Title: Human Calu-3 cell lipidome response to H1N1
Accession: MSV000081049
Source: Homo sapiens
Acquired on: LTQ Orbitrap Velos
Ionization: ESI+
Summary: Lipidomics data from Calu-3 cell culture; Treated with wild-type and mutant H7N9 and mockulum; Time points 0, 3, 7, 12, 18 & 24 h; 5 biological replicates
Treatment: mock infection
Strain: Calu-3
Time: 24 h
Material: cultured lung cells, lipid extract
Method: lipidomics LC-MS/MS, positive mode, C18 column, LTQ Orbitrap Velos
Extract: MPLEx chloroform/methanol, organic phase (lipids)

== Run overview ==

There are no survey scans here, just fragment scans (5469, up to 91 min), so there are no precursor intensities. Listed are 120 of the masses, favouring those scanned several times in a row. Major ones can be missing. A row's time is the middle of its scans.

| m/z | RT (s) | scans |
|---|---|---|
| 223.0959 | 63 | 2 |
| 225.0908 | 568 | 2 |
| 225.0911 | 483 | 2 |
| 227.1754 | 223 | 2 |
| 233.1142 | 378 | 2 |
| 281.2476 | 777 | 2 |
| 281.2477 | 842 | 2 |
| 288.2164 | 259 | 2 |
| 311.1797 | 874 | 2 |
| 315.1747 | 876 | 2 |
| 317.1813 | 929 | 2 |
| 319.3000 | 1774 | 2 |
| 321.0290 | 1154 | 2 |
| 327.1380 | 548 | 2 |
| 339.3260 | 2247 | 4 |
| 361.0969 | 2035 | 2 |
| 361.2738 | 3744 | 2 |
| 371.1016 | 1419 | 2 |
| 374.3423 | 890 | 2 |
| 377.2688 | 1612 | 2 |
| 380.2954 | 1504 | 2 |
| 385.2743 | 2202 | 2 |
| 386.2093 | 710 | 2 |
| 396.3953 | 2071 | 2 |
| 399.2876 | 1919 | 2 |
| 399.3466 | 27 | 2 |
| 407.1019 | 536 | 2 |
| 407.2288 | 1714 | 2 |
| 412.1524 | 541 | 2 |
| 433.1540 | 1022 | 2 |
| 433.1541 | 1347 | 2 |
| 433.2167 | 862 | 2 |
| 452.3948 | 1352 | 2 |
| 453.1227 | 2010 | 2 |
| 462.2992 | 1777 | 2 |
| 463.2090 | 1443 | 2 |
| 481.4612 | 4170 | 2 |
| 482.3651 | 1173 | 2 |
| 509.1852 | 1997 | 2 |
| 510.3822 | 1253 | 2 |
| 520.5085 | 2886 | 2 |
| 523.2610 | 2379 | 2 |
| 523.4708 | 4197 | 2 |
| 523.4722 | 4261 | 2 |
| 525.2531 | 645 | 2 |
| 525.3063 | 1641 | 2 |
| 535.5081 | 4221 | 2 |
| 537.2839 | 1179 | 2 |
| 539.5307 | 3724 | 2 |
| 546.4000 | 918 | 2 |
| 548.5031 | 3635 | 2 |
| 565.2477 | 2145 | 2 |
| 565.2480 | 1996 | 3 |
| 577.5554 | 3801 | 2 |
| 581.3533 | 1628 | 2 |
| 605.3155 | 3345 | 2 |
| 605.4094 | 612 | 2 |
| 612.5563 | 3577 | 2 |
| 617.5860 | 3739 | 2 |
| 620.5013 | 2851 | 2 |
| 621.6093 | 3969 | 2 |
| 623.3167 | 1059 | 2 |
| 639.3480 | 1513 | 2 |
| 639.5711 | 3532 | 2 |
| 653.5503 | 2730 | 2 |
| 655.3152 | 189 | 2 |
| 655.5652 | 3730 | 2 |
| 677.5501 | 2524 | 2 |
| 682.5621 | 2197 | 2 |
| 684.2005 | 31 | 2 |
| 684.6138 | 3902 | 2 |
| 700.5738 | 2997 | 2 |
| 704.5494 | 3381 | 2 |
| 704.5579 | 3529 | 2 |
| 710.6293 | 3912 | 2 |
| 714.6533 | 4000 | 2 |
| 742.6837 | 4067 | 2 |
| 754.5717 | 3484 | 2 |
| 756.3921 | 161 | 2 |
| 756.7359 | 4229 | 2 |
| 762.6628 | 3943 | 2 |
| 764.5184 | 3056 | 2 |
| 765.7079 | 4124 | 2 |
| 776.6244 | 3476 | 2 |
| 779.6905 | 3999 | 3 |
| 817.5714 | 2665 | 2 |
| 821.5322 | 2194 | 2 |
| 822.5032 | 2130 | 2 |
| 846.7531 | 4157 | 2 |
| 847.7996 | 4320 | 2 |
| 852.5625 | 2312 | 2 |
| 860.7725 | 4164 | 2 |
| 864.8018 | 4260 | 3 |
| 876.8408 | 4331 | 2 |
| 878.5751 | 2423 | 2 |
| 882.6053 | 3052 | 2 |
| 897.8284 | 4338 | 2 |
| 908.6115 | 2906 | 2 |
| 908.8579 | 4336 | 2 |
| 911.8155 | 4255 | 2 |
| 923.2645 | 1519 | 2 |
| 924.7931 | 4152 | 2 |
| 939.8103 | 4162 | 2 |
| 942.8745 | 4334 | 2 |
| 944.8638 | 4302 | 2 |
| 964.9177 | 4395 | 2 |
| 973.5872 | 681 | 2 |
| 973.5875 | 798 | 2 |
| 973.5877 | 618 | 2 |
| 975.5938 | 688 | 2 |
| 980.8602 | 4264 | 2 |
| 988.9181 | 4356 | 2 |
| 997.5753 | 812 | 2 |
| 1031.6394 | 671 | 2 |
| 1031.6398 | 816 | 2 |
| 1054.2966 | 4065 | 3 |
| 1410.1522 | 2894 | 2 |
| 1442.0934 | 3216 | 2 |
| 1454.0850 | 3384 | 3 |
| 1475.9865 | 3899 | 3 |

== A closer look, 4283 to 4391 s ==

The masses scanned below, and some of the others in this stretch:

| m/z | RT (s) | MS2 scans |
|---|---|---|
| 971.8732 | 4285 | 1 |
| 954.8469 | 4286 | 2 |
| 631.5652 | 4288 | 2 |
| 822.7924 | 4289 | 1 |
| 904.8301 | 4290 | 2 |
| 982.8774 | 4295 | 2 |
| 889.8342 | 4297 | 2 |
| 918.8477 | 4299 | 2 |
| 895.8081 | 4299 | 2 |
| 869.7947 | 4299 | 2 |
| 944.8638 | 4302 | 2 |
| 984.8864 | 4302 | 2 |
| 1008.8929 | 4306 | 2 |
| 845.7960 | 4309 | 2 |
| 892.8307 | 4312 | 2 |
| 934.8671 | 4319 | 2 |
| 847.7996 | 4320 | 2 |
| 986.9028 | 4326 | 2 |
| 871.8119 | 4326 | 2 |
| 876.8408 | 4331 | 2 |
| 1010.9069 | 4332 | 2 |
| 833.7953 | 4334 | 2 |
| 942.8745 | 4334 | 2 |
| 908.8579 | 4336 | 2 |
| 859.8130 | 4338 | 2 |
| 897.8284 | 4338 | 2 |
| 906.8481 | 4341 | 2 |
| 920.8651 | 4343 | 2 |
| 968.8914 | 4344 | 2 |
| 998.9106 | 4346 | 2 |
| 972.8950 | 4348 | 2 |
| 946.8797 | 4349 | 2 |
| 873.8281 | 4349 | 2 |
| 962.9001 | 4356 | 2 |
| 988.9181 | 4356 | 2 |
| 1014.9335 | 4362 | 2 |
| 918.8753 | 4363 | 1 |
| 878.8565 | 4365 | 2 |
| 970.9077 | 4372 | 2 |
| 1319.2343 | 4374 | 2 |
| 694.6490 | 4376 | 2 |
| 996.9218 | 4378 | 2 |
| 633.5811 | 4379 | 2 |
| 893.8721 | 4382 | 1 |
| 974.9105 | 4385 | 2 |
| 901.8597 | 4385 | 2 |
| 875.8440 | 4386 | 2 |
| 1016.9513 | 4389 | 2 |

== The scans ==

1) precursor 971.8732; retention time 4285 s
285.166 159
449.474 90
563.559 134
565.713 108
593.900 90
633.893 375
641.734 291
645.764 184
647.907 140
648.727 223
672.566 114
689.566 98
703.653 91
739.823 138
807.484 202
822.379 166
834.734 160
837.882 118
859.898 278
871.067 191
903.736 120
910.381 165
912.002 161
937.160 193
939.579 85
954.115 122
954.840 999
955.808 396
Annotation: The ion is C61H115N2O6+. This ion alone may not settle the call.

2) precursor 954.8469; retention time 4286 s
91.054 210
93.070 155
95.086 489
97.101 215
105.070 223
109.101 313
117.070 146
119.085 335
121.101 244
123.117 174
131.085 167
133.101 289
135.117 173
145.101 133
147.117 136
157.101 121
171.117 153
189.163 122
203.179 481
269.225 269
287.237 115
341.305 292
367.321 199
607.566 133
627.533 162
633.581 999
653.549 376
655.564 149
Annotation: [M+NH4]+ of TG 58:5, C61H108O6 (rule-based lipid annotation). Sum composition; the individual chains are not resolved.
Peak assignments:
- 91.054 C7H7+
- 93.070 C7H9+
- 95.086 C7H11+
- 97.101 C7H13+
- 105.070 C8H9+
- 109.101 C8H13+
- 117.070 C9H9+
- 119.085 C9H11+
- 121.101 C9H13+
- 123.117 C9H15+
- 131.085 C10H11+
- 133.101 C10H13+
- 135.117 C10H15+
- 145.101 C11H13+
- 147.117 C11H15+
- 157.101 C12H13+
- 171.117 C13H15+
- 189.163 C14H21+
- 203.179 C15H23+
- 269.225 C20H29+
- 287.237 C20H31O+
- 341.305 C21H41O3+
- 367.321 C23H43O3+
- 607.566 C39H75O4+
- 627.533 C41H71O4+
- 633.581 C41H77O4+
- 653.549 C43H73O4+
- 655.564 C43H75O4+

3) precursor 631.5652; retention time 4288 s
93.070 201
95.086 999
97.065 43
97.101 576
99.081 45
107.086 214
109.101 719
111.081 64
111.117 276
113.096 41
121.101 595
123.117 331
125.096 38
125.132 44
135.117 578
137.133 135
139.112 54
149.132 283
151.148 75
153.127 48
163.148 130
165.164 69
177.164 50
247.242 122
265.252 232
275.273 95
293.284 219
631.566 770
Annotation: The ion is C41H75O4+. Confidence 0.99. Class: Glycerolipids.
Peak assignments:
- 93.070 C7H9+
- 95.086 C7H11+
- 97.065 C6H9O+
- 97.101 C7H13+
- 99.081 C6H11O+
- 107.086 C8H11+
- 109.101 C8H13+
- 111.081 C7H11O+
- 111.117 C8H15+
- 113.096 C7H13O+
- 121.101 C9H13+
- 123.117 C9H15+
- 125.132 C9H17+
- 135.117 C10H15+
- 137.133 C10H17+
- 139.112 C9H15O+
- 149.132 C11H17+
- 151.148 C11H19+
- 153.127 C10H17O+
- 163.148 C12H19+
- 165.164 C12H21+
- 177.164 C13H21+
- 247.242 C18H31+
- 265.252 C18H33O+
- 275.273 C20H35+
- 293.284 C20H37O+
- 631.566 precursor

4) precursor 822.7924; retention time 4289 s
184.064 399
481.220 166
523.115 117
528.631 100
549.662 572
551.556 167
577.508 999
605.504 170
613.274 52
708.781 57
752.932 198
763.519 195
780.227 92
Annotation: Tentative composition C52H104NO5+. A better scan would help confirm this.

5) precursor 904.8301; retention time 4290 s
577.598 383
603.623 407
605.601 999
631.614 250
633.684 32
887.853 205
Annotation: The ion is C57H110NO6+. A better scan would help confirm this.

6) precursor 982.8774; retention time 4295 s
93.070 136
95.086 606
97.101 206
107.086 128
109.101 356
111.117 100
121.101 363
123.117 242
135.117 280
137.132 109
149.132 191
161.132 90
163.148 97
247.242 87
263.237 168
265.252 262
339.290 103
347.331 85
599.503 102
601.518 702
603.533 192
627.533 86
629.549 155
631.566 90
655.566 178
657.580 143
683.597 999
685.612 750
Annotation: triacylglycerol; TG 60:5; C63H112O6; [M+NH4]+.
Peak assignments:
- 93.070 C7H9+
- 95.086 C7H11+
- 97.101 C7H13+
- 107.086 C8H11+
- 109.101 C8H13+
- 111.117 C8H15+
- 121.101 C9H13+
- 123.117 C9H15+
- 135.117 C10H15+
- 137.132 C10H17+
- 149.132 C11H17+
- 161.132 C12H17+
- 163.148 C12H19+
- 247.242 C18H31+
- 263.237 C18H31O+
- 265.252 C18H33O+
- 339.290 C21H39O3+
- 347.331 C24H43O+
- 599.503 C39H67O4+
- 601.518 C39H69O4+
- 603.533 C39H71O4+
- 627.533 C41H71O4+
- 629.549 C41H73O4+
- 631.566 C41H75O4+
- 655.566 C43H75O4+
- 657.580 C43H77O4+
- 683.597 C45H79O4+
- 685.612 C45H81O4+

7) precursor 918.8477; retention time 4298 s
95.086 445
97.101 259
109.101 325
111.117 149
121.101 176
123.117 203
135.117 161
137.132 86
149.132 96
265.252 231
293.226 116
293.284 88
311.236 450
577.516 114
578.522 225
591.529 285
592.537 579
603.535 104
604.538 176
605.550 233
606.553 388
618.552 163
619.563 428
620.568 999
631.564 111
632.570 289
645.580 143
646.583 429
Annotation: Lipid: TG 55:2 (C58H108O6, [M+NH4]+).
Peak assignments:
- 95.086 C7H11+
- 97.101 C7H13+
- 109.101 C8H13+
- 111.117 C8H15+
- 121.101 C9H13+
- 123.117 C9H15+
- 135.117 C10H15+
- 137.132 C10H17+
- 149.132 C11H17+
- 265.252 C18H33O+
- 293.226 C22H29+
- 293.284 C20H37O+
- 311.236 C22H31O+
- 577.516 C37H69O4+
- 603.535 C39H71O4+
- 605.550 C39H73O4+
- 619.563 C40H75O4+
- 631.564 C41H75O4+
- 645.580 C42H77O4+

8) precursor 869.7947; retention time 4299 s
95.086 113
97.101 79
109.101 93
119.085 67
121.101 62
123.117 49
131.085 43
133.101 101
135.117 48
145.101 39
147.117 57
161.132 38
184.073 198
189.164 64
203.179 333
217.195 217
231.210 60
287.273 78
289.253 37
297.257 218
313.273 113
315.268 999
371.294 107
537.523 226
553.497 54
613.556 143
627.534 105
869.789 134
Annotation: C57H105O5+; most likely C57H104O5 as [M+H]+. No structure assigned. Confidence 0.95. Class: Glycerolipids.
Peak assignments:
- 95.086 C7H11+
- 97.101 C7H13+
- 109.101 C8H13+
- 119.085 C9H11+
- 121.101 C9H13+
- 123.117 C9H15+
- 131.085 C10H11+
- 133.101 C10H13+
- 135.117 C10H15+
- 147.117 C11H15+
- 189.164 C14H21+
- 203.179 C15H23+
- 217.195 C16H25+
- 231.210 C17H27+
- 287.273 C21H35+
- 297.257 C22H33+
- 313.273 C19H37O3+
- 315.268 C22H35O+
- 371.294 C25H39O2+
- 537.523 C35H69O3+
- 553.497 C38H65O2+
- 613.556 C41H73O3+
- 627.534 C41H71O4+
- 869.789 precursor

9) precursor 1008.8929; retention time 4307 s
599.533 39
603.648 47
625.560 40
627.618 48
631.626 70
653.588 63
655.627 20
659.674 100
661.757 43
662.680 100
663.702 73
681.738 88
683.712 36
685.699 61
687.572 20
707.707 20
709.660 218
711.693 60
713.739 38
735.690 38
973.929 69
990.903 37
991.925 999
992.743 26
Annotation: The ion is C65H118NO6+. A better scan would help confirm this. Much of the strong signal is not assigned to this ion.

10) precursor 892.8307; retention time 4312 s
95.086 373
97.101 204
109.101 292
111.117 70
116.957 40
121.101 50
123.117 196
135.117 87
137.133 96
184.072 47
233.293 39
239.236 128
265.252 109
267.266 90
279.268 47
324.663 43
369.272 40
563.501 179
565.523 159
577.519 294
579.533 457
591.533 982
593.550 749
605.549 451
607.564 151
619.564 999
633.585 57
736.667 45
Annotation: triacylglycerol; TG 53:1; C56H106O6; [M+NH4]+.
Peak assignments:
- 95.086 C7H11+
- 97.101 C7H13+
- 109.101 C8H13+
- 111.117 C8H15+
- 121.101 C9H13+
- 123.117 C9H15+
- 135.117 C10H15+
- 137.133 C10H17+
- 239.236 C16H31O+
- 265.252 C18H33O+
- 279.268 C19H35O+
- 577.519 C37H69O4+
- 579.533 C37H71O4+
- 591.533 C38H71O4+
- 593.550 C38H73O4+
- 605.549 C39H73O4+
- 607.564 C39H75O4+
- 619.564 C40H75O4+

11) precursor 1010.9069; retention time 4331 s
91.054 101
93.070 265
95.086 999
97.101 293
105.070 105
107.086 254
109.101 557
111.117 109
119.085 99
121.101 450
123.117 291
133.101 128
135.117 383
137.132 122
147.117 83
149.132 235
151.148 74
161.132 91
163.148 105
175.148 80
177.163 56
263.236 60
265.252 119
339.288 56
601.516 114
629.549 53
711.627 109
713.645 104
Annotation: C65H120NO6+; most likely C65H116O6 as [M+NH4]+. No structure assigned. Confidence 0.92. Class: Glycerolipids.
Peak assignments:
- 91.054 C7H7+
- 93.070 C7H9+
- 95.086 C7H11+
- 97.101 C7H13+
- 105.070 C8H9+
- 107.086 C8H11+
- 109.101 C8H13+
- 111.117 C8H15+
- 119.085 C9H11+
- 121.101 C9H13+
- 123.117 C9H15+
- 133.101 C10H13+
- 135.117 C10H15+
- 137.132 C10H17+
- 147.117 C11H15+
- 149.132 C11H17+
- 151.148 C11H19+
- 161.132 C12H17+
- 163.148 C12H19+
- 175.148 C13H19+
- 177.163 C13H21+
- 263.236 C18H31O+
- 265.252 C18H33O+
- 339.288 C21H39O3+
- 601.516 C39H69O4+
- 629.549 C41H73O4+
- 711.627 C47H83O4+
- 713.645 C47H85O4+

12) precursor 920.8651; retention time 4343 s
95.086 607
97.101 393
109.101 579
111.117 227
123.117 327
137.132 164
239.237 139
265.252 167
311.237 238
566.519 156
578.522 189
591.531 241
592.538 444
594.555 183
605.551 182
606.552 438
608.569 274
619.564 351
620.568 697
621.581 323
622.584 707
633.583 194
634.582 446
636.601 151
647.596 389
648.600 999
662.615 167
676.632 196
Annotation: Lipid: TG 55:1 (C58H110O6, [M+NH4]+).
Peak assignments:
- 95.086 C7H11+
- 97.101 C7H13+
- 109.101 C8H13+
- 111.117 C8H15+
- 123.117 C9H15+
- 137.132 C10H17+
- 239.237 C16H31O+
- 265.252 C18H33O+
- 311.237 C22H31O+
- 605.551 C39H73O4+
- 619.564 C40H75O4+
- 621.581 C40H77O4+
- 633.583 C41H77O4+
- 647.596 C42H79O4+

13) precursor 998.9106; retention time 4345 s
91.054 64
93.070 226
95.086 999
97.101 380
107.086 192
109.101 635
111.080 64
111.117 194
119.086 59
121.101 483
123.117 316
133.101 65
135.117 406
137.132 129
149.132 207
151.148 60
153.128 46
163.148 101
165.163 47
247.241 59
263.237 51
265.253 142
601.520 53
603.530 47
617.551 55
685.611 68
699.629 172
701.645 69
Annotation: Tentative composition C64H120NO6+.
Peak assignments:
- 91.054 C7H7+
- 93.070 C7H9+
- 95.086 C7H11+
- 97.101 C7H13+
- 107.086 C8H11+
- 109.101 C8H13+
- 111.080 C7H11O+
- 111.117 C8H15+
- 119.086 C9H11+
- 121.101 C9H13+
- 123.117 C9H15+
- 133.101 C10H13+
- 135.117 C10H15+
- 137.132 C10H17+
- 149.132 C11H17+
- 151.148 C11H19+
- 153.128 C10H17O+
- 163.148 C12H19+
- 165.163 C12H21+
- 247.241 C18H31+
- 263.237 C18H31O+
- 265.253 C18H33O+
- 601.520 C39H69O4+
- 617.551 C40H73O4+
- 685.611 C45H81O4+
- 699.629 C46H83O4+
- 701.645 C46H85O4+

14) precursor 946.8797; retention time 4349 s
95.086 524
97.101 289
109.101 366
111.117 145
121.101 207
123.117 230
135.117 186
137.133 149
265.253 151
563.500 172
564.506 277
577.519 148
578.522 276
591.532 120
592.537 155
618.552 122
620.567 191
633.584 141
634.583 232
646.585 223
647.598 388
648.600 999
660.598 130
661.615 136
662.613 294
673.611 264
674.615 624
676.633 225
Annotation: [M+NH4]+ of TG 57:2, C60H112O6 (rule-based lipid annotation). Sum composition; the individual chains are not resolved.
Peak assignments:
- 95.086 C7H11+
- 97.101 C7H13+
- 109.101 C8H13+
- 111.117 C8H15+
- 121.101 C9H13+
- 123.117 C9H15+
- 135.117 C10H15+
- 137.133 C10H17+
- 265.253 C18H33O+
- 577.519 C37H69O4+
- 591.532 C38H71O4+
- 633.584 C41H77O4+
- 647.598 C42H79O4+
- 661.615 C43H81O4+
- 673.611 C44H81O4+

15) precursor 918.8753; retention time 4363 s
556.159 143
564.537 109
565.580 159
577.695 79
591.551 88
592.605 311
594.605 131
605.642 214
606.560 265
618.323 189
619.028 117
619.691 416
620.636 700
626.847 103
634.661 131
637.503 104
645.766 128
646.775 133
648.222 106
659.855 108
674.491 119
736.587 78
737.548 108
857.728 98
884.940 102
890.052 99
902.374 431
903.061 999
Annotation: Tentative composition C59H114NO5+. What was isolated is the M+2 isotope of that ion.

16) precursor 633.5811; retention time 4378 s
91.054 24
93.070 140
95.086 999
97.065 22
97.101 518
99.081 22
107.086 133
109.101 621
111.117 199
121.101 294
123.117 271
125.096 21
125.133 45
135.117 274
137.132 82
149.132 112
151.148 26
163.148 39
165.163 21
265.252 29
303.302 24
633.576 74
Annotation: Tentative composition C41H77O4+. Confidence 0.81.
Peak assignments:
- 93.070 C7H9+
- 95.086 C7H11+
- 97.101 C7H13+
- 107.086 C8H11+
- 109.101 C8H13+
- 111.117 C8H15+
- 121.101 C9H13+
- 123.117 C9H15+
- 125.133 C9H17+
- 135.117 C10H15+
- 137.132 C10H17+
- 149.132 C11H17+
- 633.576 precursor

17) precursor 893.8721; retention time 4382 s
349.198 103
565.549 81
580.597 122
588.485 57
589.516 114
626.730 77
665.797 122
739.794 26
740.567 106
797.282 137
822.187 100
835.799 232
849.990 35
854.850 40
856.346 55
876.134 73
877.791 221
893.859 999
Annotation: Tentative composition C57H114NO5+. What was isolated is the M+1 isotope of that ion.

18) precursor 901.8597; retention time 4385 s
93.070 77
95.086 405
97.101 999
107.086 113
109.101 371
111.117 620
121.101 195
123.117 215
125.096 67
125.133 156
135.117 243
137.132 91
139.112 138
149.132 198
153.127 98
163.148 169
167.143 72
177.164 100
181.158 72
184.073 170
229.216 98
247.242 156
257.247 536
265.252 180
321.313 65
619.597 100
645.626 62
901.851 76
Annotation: Tentative composition C59H113O5+.
Peak assignments:
- 93.070 C7H9+
- 95.086 C7H11+
- 97.101 C7H13+
- 107.086 C8H11+
- 109.101 C8H13+
- 111.117 C8H15+
- 121.101 C9H13+
- 123.117 C9H15+
- 125.096 C8H13O+
- 125.133 C9H17+
- 135.117 C10H15+
- 137.132 C10H17+
- 139.112 C9H15O+
- 149.132 C11H17+
- 153.127 C10H17O+
- 163.148 C12H19+
- 167.143 C11H19O+
- 177.164 C13H21+
- 181.158 C12H21O+
- 229.216 C14H29O2+
- 247.242 C18H31+
- 257.247 C16H33O2+
- 265.252 C18H33O+
- 901.851 precursor

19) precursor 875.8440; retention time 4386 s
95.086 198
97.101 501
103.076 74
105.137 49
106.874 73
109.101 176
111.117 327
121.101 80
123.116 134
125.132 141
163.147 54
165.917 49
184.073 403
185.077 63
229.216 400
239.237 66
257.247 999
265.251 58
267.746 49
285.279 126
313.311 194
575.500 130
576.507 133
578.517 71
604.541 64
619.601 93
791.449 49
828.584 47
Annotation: By mass alone: 163.147 C12H19+, 125.132 C9H17+, 123.116 C9H15+, 121.101 C9H13+, 111.117 C8H15+, 109.101 C8H13+, 103.076 C5H11O2+, 97.101 C7H13+, 95.086 C7H11+.

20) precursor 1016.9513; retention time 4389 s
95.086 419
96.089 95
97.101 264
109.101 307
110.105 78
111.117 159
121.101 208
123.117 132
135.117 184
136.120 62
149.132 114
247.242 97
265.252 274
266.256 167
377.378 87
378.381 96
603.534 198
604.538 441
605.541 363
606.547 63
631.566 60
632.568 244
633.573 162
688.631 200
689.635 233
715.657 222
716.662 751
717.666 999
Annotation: The ion is C65H124NO6+. Confidence 0.93. Class: Glycerolipids. What was isolated is the M+2 isotope of that ion.

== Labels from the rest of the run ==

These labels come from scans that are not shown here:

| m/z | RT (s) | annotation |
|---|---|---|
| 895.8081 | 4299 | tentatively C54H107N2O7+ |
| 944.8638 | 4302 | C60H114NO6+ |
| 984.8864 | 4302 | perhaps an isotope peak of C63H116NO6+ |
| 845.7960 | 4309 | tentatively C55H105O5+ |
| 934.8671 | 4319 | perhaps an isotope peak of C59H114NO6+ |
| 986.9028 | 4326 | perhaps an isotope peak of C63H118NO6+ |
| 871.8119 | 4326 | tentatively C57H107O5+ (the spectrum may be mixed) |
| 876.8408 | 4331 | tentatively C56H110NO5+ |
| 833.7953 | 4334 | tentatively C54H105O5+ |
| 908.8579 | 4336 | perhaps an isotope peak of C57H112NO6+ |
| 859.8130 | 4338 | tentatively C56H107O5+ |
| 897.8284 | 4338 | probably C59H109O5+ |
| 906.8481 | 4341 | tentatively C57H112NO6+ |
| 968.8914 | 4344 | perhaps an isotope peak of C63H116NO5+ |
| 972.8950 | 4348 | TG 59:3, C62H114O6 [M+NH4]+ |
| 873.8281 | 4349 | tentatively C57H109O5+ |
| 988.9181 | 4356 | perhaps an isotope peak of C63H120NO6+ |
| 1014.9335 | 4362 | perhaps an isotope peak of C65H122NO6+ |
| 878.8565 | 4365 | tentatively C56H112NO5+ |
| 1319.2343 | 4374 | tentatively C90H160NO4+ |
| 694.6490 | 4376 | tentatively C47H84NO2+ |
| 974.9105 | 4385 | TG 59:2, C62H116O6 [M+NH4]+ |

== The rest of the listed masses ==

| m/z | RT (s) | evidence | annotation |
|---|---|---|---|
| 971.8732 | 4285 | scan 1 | probably C61H115N2O6+ |
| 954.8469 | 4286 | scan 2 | TG 58:5, C61H108O6 [M+NH4]+ |
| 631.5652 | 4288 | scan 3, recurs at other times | C41H75O4+ (perhaps background, or a peak's tail) |
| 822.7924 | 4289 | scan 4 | tentatively C52H104NO5+ |
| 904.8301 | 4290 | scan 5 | probably C57H110NO6+ |
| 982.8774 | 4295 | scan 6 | TG 60:5, C63H112O6 [M+NH4]+ |
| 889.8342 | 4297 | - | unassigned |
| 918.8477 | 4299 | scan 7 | TG 55:2, C58H108O6 [M+NH4]+ |
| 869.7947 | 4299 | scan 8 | probably C57H104O5 [M+H]+ |
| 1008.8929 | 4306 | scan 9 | probably C65H118NO6+ (the spectrum may be mixed) |
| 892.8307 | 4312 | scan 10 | TG 53:1, C56H106O6 [M+NH4]+ |
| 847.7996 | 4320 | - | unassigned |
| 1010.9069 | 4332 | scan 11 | probably C65H116O6 [M+NH4]+ |
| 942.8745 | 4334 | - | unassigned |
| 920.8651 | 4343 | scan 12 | TG 55:1, C58H110O6 [M+NH4]+ |
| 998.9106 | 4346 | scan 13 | tentatively C64H120NO6+ |
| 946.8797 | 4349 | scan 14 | TG 57:2, C60H112O6 [M+NH4]+ |
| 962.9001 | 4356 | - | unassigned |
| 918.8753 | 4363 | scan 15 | perhaps an isotope peak of C59H114NO5+ |
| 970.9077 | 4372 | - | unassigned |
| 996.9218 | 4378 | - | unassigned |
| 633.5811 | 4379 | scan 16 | tentatively C41H77O4+ |
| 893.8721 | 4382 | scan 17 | perhaps an isotope peak of C57H114NO5+ |
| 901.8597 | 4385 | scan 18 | tentatively C59H113O5+ |
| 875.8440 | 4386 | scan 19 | unassigned |
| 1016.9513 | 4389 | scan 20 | perhaps an isotope peak of C65H124NO6+ |